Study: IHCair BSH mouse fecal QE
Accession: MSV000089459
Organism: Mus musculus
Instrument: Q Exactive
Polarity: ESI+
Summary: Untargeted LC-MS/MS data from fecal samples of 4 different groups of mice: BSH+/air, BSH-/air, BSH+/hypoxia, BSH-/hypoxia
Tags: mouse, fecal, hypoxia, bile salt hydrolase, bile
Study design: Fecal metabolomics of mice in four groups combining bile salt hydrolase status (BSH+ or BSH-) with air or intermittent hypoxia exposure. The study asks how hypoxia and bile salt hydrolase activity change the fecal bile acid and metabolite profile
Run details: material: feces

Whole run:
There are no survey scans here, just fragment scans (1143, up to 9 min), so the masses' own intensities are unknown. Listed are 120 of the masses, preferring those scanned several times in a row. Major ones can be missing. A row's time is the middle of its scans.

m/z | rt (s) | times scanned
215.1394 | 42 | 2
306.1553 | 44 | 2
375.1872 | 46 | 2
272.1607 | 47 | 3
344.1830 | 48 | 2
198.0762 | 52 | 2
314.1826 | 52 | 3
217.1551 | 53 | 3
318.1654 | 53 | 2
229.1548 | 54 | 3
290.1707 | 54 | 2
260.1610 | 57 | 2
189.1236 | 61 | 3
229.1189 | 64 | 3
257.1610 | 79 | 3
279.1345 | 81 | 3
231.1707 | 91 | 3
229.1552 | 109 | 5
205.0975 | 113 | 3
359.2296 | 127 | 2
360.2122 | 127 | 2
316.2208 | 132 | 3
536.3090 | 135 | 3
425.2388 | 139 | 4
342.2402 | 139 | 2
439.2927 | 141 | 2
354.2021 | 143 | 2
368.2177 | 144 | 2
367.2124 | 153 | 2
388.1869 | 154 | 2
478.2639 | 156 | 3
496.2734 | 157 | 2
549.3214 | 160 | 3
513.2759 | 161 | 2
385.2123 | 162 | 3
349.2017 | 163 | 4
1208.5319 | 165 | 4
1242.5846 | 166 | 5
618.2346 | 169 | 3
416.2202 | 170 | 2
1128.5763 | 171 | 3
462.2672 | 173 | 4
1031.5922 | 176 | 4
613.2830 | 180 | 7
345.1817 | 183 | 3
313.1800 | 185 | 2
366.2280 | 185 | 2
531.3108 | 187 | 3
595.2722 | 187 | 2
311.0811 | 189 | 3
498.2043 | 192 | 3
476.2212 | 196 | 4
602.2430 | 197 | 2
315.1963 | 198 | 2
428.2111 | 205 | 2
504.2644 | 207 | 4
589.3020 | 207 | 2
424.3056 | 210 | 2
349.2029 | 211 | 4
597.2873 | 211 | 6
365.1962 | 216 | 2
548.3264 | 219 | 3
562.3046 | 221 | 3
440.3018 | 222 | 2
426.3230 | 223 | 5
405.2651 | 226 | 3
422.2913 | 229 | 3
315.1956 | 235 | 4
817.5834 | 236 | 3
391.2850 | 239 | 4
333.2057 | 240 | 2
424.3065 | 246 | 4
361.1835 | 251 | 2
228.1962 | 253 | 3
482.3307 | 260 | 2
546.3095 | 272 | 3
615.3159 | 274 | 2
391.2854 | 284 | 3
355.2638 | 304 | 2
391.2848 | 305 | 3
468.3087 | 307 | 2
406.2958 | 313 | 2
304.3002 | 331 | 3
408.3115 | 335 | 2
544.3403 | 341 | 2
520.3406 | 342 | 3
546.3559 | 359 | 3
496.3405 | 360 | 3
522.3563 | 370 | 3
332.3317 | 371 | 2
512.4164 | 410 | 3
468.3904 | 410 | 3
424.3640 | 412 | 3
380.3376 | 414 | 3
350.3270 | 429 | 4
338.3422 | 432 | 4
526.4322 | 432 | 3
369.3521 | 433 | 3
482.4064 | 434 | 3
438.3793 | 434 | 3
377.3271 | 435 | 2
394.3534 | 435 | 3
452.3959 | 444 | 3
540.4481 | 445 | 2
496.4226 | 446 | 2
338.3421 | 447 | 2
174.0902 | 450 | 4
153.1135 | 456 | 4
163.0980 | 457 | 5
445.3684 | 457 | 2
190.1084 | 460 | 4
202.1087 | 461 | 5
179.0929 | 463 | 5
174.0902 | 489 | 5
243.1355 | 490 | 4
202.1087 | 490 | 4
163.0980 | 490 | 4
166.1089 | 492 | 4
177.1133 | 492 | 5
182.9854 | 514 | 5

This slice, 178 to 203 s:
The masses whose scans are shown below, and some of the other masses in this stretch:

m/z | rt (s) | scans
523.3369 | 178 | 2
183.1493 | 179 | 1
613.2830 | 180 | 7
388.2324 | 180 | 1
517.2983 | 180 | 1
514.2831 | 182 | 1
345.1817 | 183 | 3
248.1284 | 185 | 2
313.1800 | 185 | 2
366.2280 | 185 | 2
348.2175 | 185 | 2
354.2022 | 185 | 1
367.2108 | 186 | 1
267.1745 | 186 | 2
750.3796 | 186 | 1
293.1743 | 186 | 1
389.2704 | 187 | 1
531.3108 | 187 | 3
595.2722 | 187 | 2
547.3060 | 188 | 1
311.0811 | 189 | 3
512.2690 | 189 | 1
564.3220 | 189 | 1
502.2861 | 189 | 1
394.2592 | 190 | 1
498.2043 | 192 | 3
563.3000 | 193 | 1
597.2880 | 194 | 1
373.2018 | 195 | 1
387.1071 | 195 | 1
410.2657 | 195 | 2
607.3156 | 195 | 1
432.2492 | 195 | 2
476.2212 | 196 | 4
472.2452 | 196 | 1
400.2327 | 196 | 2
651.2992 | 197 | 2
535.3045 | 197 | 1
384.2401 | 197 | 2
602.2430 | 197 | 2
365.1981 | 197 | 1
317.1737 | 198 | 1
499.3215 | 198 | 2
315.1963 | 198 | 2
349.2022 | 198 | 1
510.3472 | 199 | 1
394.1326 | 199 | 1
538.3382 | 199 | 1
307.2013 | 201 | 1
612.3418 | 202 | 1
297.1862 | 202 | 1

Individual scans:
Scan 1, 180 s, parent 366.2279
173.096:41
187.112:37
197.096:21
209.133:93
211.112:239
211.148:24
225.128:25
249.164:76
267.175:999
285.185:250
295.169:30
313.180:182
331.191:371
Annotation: C20H32NO5+; most likely C20H28O5 as [M+NH4]+. No structure assigned. Class: Prenol lipids.
Peak formulas, by exact mass: 173.096 = C12H13O+ loss of C8H19NO4; 249.164 = C19H21+; 267.175 = C19H23O+; 285.185 = C19H25O2+; 313.180 = C20H25O3+ loss of 2 H2O + NH3; 331.191 = C20H27O4+ loss of H2O + NH3

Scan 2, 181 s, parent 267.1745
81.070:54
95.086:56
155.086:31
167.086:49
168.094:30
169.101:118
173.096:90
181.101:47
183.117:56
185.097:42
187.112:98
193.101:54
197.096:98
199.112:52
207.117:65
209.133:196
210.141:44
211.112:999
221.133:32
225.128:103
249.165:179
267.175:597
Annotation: The ion is C19H23O+.
Peak formulas, by exact mass: 81.070 = C6H9+ loss of C13H14O; 95.086 = C7H11+ loss of C12H12O; 167.086 = C13H11+ loss of C6H12O; 169.101 = C13H13+ loss of C6H10O; 173.096 = C12H13O+ loss of C7H10; 181.101 = C14H13+ loss of C5H10O; 183.117 = C14H15+ loss of C5H8O; 185.097 = C13H13O+ loss of C6H10; 187.112 = C13H15O+ loss of C6H8; 193.101 = C15H13+ loss of C4H10O; 197.096 = C14H13O+ loss of C5H10; 199.112 = C14H15O+ loss of C5H8; 207.117 = C16H15+ loss of C3H8O; 209.133 = C16H17+ loss of C3H6O; 211.112 = C15H15O+ loss of C4H8; 225.128 = C16H17O+ loss of C3H6; 249.165 = C19H21+ loss of H2O; 267.175 = precursor

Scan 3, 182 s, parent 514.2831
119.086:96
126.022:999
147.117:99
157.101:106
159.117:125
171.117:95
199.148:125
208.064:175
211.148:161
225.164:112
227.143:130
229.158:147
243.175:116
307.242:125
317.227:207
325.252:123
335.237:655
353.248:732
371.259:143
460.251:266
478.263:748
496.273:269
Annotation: Tentatively 7-oxo-taurodeoxycholate, CC(CCC(=O)NCCS(=O)(=O)O)C1CCC2C3C(=O)CC4CC(O)CCC4(C)C3CC(O)C12C (C26H43NO7S, [M+H]+). Class: Steroids and steroid derivatives.
Peak formulas, by exact mass: 119.086 = C9H11+; 126.022 = C2H8NO3S+; 147.117 = C11H15+; 157.101 = C12H13+; 159.117 = C12H15+; 171.117 = C13H15+; 199.148 = C15H19+; 208.064 = C7H14NO4S+; 211.148 = C16H19+; 225.164 = C17H21+; 227.143 = C16H19O+; 229.158 = C16H21O+; 243.175 = C17H23O+; 307.242 = C23H31+; 317.227 = C24H29+; 325.252 = C23H33O+; 335.237 = C24H31O+; 353.248 = C24H33O2+; 371.259 = C24H35O3+; 460.251 = C26H38NO4S+ loss of 3 H2O; 478.263 = C26H40NO5S+ loss of 2 H2O; 496.273 = C26H42NO6S+ loss of H2O
Structure candidates for C26H43NO7S [M+H]+, most likely first: 7-oxo-taurodeoxycholate, CC(CCC(=O)NCCS(=O)(=O)O)C1CCC2C3C(=O)CC4CC(O)CCC4(C)C3CC(O)C12C 0.52; none of these 0.48

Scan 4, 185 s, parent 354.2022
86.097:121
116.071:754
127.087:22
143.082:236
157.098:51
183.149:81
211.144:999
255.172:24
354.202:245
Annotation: C17H28N3O5+ fits the precursor's mass; [M+H]+ of C17H27N3O5. Structure not assigned.
Peak formulas, by exact mass: 86.097 = C5H12N+; 116.071 = C5H10NO2+; 143.082 = C6H11N2O2+; 157.098 = C7H13N2O2+ loss of C10H15NO3; 183.149 = C10H19N2O+ loss of C7H9NO4; 211.144 = C11H19N2O2+ loss of C6H9NO3; 354.202 = precursor

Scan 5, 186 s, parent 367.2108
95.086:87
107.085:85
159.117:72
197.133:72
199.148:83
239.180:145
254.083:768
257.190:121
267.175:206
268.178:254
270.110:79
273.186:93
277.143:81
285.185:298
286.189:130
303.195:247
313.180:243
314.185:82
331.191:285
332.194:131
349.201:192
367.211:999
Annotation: Ion formula probably C20H31O6+.
Peak formulas, by exact mass: 95.086 = C7H11+; 107.085 = C8H11+; 159.117 = C12H15+; 197.133 = C15H17+; 199.148 = C15H19+ loss of C5H12O6; 239.180 = C18H23+; 257.190 = C18H25O+ loss of C2H6O5; 267.175 = C19H23O+; 270.110 = C13H18O6+•; 273.186 = C18H25O2+ loss of C2H6O4; 277.143 = C16H21O4+ loss of C4H10O2; 285.185 = C19H25O2+; 303.195 = C19H27O3+ loss of CH2O2 + H2O; 313.180 = C20H25O3+ loss of 3 H2O; 331.191 = C20H27O4+ loss of 2 H2O; 349.201 = C20H29O5+ loss of H2O; 367.211 = precursor

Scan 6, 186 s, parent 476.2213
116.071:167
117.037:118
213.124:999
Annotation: Ion formula probably C24H34N3O5S+. Class: Polypeptides.
Peak formulas, by exact mass: 116.071 = C5H10NO2+; 117.037 = C5H9OS+; 213.124 = C10H17N2O3+

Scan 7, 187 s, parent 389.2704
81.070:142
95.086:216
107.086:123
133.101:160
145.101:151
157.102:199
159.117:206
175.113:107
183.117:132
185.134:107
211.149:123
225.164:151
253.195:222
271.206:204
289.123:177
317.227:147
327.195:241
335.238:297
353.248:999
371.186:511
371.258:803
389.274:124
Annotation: C24H37O4+; most likely C24H40O6 as [M+H-2H2O]+. No structure assigned. Class: Steroids and steroid derivatives.
Peak formulas, by exact mass: 81.070 = C6H9+; 95.086 = C7H11+; 107.086 = C8H11+; 133.101 = C10H13+; 145.101 = C11H13+; 157.102 = C12H13+; 159.117 = C12H15+; 175.113 = C12H15O+; 183.117 = C14H15+; 185.134 = C14H17+; 211.149 = C16H19+ loss of C8H18O4; 225.164 = C17H21+ loss of C7H16O4; 253.195 = C19H25+ loss of C5H12O4; 271.206 = C19H27O+ loss of C5H10O3; 317.227 = C24H29+; 327.195 = C21H27O3+; 335.238 = C24H31O+ loss of 3 H2O; 353.248 = C24H33O2+ loss of 2 H2O; 371.258 = C24H35O3+ loss of H2O
Structure candidates, most likely first: 3beta,7alpha,12alpha-Trihydroxychol-5-en-24-oic Acid, CC(CCC(=O)O)C1CCC2C3C(O)C=C4CC(O)CCC4(C)C3CC(O)C12C as [M+H-H2O]+ 0.11; CC(CCC(=O)O)C1CCC2C3C(O)C(O)C4CC(O)CCC4(C)C3CC(O)C12C as [M+H-2H2O]+ 0.05; CC(CCC(=O)O)C1CCC2C3C(=O)C(O)C4CC(O)CCC4(C)C3CCC12C as [M+H-H2O]+ 0.04; none of these 0.80

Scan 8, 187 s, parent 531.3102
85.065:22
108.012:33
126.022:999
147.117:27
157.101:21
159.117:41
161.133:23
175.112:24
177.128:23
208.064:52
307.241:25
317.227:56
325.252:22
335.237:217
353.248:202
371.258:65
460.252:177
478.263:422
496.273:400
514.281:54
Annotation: Elutes with scan 3, and the two masses fit one molecule, C26H43NO7S, as [M+H]+ there and [M+NH4]+ here. That would make the ion C26H47N2O7S+.
Peak formulas, by exact mass: 108.012 = C2H6NO2S+; 126.022 = C2H8NO3S+; 147.117 = C11H15+; 159.117 = C12H15+; 161.133 = C12H17+; 175.112 = C12H15O+; 177.128 = C12H17O+; 371.258 = C24H35O3+; 460.252 = C26H38NO4S+; 478.263 = C26H40NO5S+ loss of 2 H2O + NH3; 496.273 = C26H42NO6S+ loss of H2O + NH3

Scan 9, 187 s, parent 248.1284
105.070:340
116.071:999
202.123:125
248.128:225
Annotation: The ion is C14H18NO3+. Class: Carboxylic acids and derivatives.
Peak formulas, by exact mass: 105.070 = C8H9+ loss of C6H9NO3; 116.071 = C5H10NO2+ loss of C9H8O; 202.123 = C13H16NO+ loss of CH2O2; 248.128 = precursor

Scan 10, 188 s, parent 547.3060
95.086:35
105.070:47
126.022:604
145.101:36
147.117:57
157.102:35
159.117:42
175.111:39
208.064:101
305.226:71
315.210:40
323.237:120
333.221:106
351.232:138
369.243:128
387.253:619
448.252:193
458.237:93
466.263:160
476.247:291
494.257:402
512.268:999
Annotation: Ion formula probably C26H47N2O8S+. Another ion of the same compound would help confirm this.
Peak formulas, by exact mass: 105.070 = C8H9+; 126.022 = C2H8NO3S+; 147.117 = C11H15+; 159.117 = C12H15+; 208.064 = C7H14NO4S+; 315.210 = C16H31N2O2S+; 387.253 = C24H35O4+; 448.252 = C25H38NO4S+; 458.237 = C26H36NO4S+; 466.263 = C25H40NO5S+; 476.247 = C26H38NO5S+; 494.257 = C26H40NO6S+ loss of 2 H2O + NH3; 512.268 = C26H42NO7S+ loss of H2O + NH3

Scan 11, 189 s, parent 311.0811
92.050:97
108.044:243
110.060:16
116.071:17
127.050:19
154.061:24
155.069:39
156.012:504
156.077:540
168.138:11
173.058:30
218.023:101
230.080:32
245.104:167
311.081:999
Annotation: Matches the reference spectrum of Sulfadimethoxine. Formula C12H14N4O4S, ion [M+H]+, structure COc1cc(NS(=O)(=O)c2ccc(N)cc2)nc(OC)n1. Isomers are not excluded. Belongs to Benzene and substituted derivatives.
Peak formulas, by exact mass: 92.050 = C6H6N+ from *c1ccc(N)cc1; 108.044 = C6H6NO+; 110.060 = C6H8NO+; 127.050 = C5H7N2O2+ loss of C7H8N2O2S; 154.061 = C6H8N3O2+ from *Nc1cc(OC)nc(OC)n1; 156.012 = C6H6NO2S+ from *S(=O)(=O)c1ccc(N)cc1; 156.077 = C6H10N3O2+ from *Nc1cc(OC)nc(OC)n1; 218.023 = C6H8N3O4S+ from *S(=O)(=O)Nc1cc(OC)nc(OC)n1; 245.104 = C12H13N4O2+ loss of H2O2S; 311.081 = precursor

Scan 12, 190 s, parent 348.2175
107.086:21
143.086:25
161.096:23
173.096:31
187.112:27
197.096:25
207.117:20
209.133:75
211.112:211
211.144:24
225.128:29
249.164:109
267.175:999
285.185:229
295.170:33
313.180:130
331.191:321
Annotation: C20H30NO4+; most likely C20H26O4 as [M+NH4]+. No structure assigned.
Peak formulas, by exact mass: 249.164 = C19H21+; 267.175 = C19H23O+; 285.185 = C19H25O2+ loss of CH5NO2; 313.180 = C20H25O3+ loss of H2O + NH3; 331.191 = C20H27O4+ loss of NH3
Structure candidates for C20H26O4 [M+NH4]+, most likely first: C=C(CO)c1ccc2c(c1)C(O)CC1C(C)(C(=O)O)CCCC21C 0.07; 15-Hydroxy-7-oxodehydroabietic acid, CC(C)(O)c1ccc2c(c1)C(=O)CC1C(C)(C(=O)O)CCCC21C 0.03; none of these 0.90

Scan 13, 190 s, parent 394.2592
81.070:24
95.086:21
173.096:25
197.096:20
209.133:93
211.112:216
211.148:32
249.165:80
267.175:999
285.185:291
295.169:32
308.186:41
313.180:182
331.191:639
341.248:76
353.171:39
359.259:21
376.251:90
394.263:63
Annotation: The ion is C22H36NO5+. Class: Prenol lipids.
Peak formulas, by exact mass: 209.133 = C16H17+; 211.112 = C15H15O+; 249.165 = C19H21+; 267.175 = C19H23O+; 285.185 = C19H25O2+; 308.186 = C17H26NO4+ loss of C5H10O; 313.180 = C20H25O3+; 331.191 = C20H27O4+; 394.263 = precursor

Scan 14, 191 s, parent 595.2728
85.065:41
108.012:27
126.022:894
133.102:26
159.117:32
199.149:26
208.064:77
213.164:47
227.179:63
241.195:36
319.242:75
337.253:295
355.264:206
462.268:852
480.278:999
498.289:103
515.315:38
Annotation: C26H47N2O9S2+; most likely C26H43NO9S2 as [M+NH4]+. No structure assigned.

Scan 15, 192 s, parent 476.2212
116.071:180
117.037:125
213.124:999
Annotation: Ion formula probably C24H34N3O5S+. Class: Polypeptides.
Peak formulas, by exact mass: 116.071 = C5H10NO2+; 117.037 = C5H9OS+; 213.124 = C10H17N2O3+

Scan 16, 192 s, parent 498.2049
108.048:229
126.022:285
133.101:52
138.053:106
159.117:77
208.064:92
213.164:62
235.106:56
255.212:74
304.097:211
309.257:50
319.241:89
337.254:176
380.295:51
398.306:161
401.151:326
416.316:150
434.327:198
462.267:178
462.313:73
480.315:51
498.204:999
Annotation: C24H33N3NaO5S+; most likely C24H33N3O5S as [M+Na]+. No structure assigned. Another ion of the same compound would help confirm this.
Peak formulas, by exact mass: 108.048 = C3H10NOS+; 126.022 = C2H8NO3S+; 133.101 = C10H13+; 138.053 = C5H9NNaO2+; 159.117 = C12H15+; 208.064 = C7H14NO4S+; 213.164 = C16H21+; 235.106 = C10H16N2NaO3+; 255.212 = C19H27+; 309.257 = C23H33+ loss of CN3NaO5S; 401.151 = C19H26N2NaO4S+ loss of C5H7NO; 498.204 = precursor

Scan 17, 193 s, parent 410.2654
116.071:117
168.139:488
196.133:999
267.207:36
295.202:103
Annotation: C21H36N3O5+; most likely C21H35N3O5 as [M+H]+. No structure assigned. Class: Carboxylic acids and derivatives.
Peak formulas, by exact mass: 116.071 = C5H10NO2+; 168.139 = C10H18NO+; 196.133 = C11H18NO2+; 295.202 = C16H27N2O3+ loss of C5H9NO2

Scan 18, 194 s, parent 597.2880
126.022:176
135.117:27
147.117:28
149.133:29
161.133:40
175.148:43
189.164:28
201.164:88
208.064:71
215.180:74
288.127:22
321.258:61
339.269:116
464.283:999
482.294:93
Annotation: The ion is C26H49N2O9S2+.

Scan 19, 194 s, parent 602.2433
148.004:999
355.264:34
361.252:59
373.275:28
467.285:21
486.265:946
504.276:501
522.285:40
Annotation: C26H45NO9S2, [M+Na]+: O=S(=O)(O)CCNC(=O)CCC(C)C1CCC2C3CCC4CC(OS(=O)(=O)O)CCC4(C)C3CC(O)C12C or an isomer (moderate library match). Alternative with the same formula: CC(CCC(=O)NCCS(=O)(=O)O)C1CCC2C3C(O)CC4CC(OS(=O)(=O)O)CCC4(C)C3CCC12C.
Peak formulas, by exact mass: 486.265 = C25H42O7S+•; 504.276 = C26H43NNaO5S+ loss of H2O4S; 522.285 = C26H45NNaO6S+ loss of SO3

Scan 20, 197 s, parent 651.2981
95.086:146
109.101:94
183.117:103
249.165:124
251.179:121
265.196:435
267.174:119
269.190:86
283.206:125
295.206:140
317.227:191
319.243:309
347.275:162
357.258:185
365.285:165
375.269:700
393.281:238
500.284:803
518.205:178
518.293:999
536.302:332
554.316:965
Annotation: Low-mass fragments fit 109.101 C8H13+, 95.086 C7H11+. No formula scored well. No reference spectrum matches.

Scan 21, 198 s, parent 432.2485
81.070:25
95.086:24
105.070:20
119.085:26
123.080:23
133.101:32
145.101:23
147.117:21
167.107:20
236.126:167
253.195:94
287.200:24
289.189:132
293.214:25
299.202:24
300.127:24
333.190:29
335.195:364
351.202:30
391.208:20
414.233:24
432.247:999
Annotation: Appears at about the same time as scan 17, and together they fit one molecule, C21H35N3O5, as [M+H]+ there and [M+Na]+ here. That would make the ion C21H35N3NaO5+.
Peak formulas, by exact mass: 81.070 = C6H9+; 95.086 = C7H11+; 105.070 = C8H9+; 119.085 = C9H11+; 123.080 = C8H11O+; 133.101 = C10H13+; 145.101 = C11H13+; 147.117 = C11H15+; 167.107 = C10H15O2+; 236.126 = C11H19NNaO3+ loss of C10H16N2O2; 253.195 = C19H25+; 289.189 = C15H26N2NaO2+ loss of C6H9NO3; 299.202 = C20H27O2+; 335.195 = C16H28N2NaO4+ loss of C5H7NO; 432.247 = precursor

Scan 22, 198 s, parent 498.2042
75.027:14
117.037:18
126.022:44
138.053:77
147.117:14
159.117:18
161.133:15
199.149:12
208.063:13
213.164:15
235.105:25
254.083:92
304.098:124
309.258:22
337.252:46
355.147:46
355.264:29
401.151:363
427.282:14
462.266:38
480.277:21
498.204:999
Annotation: Ion formula probably C24H33N3NaO5S+.
Peak formulas, by exact mass: 117.037 = C5H9OS+; 126.022 = C2H8NO3S+; 138.053 = C5H9NNaO2+; 159.117 = C12H15+; 161.133 = C12H17+; 213.164 = C16H21+; 235.105 = C10H16N2NaO3+; 254.083 = C10H17NNaO3S+; 309.258 = C23H33+ loss of CN3NaO5S; 337.252 = C22H31N3+•; 355.147 = C20H23N2O2S+ loss of C4H10NNaO3; 401.151 = C19H26N2NaO4S+ loss of C5H7NO; 498.204 = precursor

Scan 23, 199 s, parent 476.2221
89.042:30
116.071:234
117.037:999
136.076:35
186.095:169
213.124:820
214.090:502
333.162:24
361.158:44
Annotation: Appears at about the same time as scan 16, and the two masses fit one molecule, C24H33N3O5S, as [M+Na]+ there and [M+H]+ here. So this ion is probably C24H34N3O5S+.
Peak formulas, by exact mass: 116.071 = C5H10NO2+; 117.037 = C5H9OS+; 186.095 = C9H16NOS+; 213.124 = C10H17N2O3+; 214.090 = C10H16NO2S+; 361.158 = C19H25N2O3S+ loss of C5H9NO2
Structure candidates for C24H33N3O5S [M+H]+, most likely first: CSCCCC(=O)NC(Cc1ccccc1)C(=O)N1CCCC1C(=O)N1CCCC1C(=O)O (in silico) 0.12; none of these 0.88

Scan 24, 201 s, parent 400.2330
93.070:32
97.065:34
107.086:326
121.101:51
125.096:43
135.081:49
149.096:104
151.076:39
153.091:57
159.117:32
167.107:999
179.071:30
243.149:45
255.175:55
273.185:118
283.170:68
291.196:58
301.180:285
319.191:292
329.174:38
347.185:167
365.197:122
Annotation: C20H34NO7+; most likely C20H30O7 as [M+NH4]+. No structure assigned.
Peak formulas, by exact mass: 107.086 = C8H11+; 121.101 = C9H13+; 125.096 = C8H13O+; 135.081 = C9H11O+; 149.096 = C10H13O+; 153.091 = C9H13O2+; 167.107 = C10H15O2+; 255.175 = C18H23O+; 273.185 = C18H25O2+; 283.170 = C19H23O2+; 291.196 = C18H27O3+ loss of C2H7NO4; 301.180 = C19H25O3+; 319.191 = C19H27O4+; 347.185 = C20H27O5+ loss of 2 H2O + NH3; 365.197 = C20H29O6+ loss of H2O + NH3

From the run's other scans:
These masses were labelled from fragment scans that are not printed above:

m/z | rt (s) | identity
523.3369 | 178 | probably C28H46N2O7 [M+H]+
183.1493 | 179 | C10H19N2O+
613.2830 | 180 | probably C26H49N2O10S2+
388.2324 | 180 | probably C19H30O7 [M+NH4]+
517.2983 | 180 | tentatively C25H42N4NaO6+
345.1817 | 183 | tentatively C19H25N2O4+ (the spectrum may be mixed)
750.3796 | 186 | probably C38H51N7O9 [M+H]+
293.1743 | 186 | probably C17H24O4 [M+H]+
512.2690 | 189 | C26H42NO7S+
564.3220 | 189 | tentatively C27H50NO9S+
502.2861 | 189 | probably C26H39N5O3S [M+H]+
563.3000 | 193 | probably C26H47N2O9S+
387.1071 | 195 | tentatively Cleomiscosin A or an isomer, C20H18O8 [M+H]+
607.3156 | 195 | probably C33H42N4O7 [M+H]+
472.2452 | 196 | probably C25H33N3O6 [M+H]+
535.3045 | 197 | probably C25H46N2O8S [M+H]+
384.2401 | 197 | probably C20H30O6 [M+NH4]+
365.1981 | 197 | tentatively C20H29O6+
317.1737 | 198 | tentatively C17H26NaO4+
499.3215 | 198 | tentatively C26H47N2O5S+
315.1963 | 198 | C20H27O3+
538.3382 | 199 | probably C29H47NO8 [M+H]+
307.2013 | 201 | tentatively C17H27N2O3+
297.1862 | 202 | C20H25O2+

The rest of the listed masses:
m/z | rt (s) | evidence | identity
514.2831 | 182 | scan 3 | tentatively 7-oxo-taurodeoxycholate, C26H43NO7S [M+H]+
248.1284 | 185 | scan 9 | C14H18NO3+
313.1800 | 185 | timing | probably [M+H-2H2O]+ of the molecule that gives 366.2280 (C20H28O5)
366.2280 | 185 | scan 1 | probably C20H28O5 [M+NH4]+
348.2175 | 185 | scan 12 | probably C20H26O4 [M+NH4]+
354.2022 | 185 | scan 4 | probably C17H27N3O5 [M+H]+
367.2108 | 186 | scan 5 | tentatively C20H31O6+
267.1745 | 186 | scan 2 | C19H23O+
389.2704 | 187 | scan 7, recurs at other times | probably C24H40O6 [M+H-2H2O]+ (perhaps background, or a peak's tail)
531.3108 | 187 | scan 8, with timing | probably [M+NH4]+ of the molecule that gives 514.2831 (tentatively 7-oxo-taurodeoxycholate)
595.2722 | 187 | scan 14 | probably C26H43NO9S2 [M+NH4]+
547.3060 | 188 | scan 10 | tentatively C26H47N2O8S+
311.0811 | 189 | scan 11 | putatively Sulfadimethoxine, C12H14N4O4S [M+H]+, often an added standard
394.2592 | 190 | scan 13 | C22H36NO5+
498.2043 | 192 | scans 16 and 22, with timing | probably [M+Na]+ of the molecule that gives 476.2212 (C24H33N3O5S)
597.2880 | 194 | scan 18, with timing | probably [M+NH4]+ of the molecule that gives 602.2430 (C26H45NO9S2)
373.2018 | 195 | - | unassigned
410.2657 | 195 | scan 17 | probably C21H35N3O5 [M+H]+
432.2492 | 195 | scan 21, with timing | probably [M+Na]+ of the molecule that gives 410.2657 (C21H35N3O5)
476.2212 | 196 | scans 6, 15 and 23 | probably C24H33N3O5S [M+H]+
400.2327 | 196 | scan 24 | probably C20H30O7 [M+NH4]+
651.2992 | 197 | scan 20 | unassigned
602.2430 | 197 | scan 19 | tentatively CC(CCC(=O)NCCS(=O)(=O)O)C1CCC2C3CCC4CC(OS(=O)(=O)O)CCC4(C)C3CC(O)C12C or an isomer, C26H45NO9S2 [M+Na]+
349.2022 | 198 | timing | probably [M+H-H2O]+ of the molecule that gives 384.2401 (C20H30O6)
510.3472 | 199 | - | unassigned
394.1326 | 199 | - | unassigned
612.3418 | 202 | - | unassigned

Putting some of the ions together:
- At 182 s, 2 masses probably come from one molecule, tentatively 7-oxo-taurodeoxycholate (C26H43NO7S): 514.2831 [M+H]+ and 531.3108 [M+NH4]+.
- At 185 s, 2 masses probably come from one molecule, C20H28O5: 366.2280 [M+NH4]+ and 313.1800 [M+H-2H2O]+.
- At 195 s, 2 masses probably come from one molecule, C21H35N3O5: 410.2657 [M+H]+ and 432.2492 [M+Na]+.
- At 196 s, 2 masses probably come from one molecule, C24H33N3O5S: 476.2212 [M+H]+ and 498.2043 [M+Na]+.
- At 197 s, 2 masses probably come from one molecule, C20H30O6: 384.2401 [M+NH4]+ and 349.2022 [M+H-H2O]+.
- At 197 s, 2 masses probably come from one molecule, tentatively CC(CCC(=O)NCCS(=O)(=O)O)C1CCC2C3CCC4CC(OS(=O)(=O)O)CCC4(C)C3CC(O)C12C or an isomer (C26H45NO9S2): 602.2430 [M+Na]+ and 597.2880 [M+NH4]+.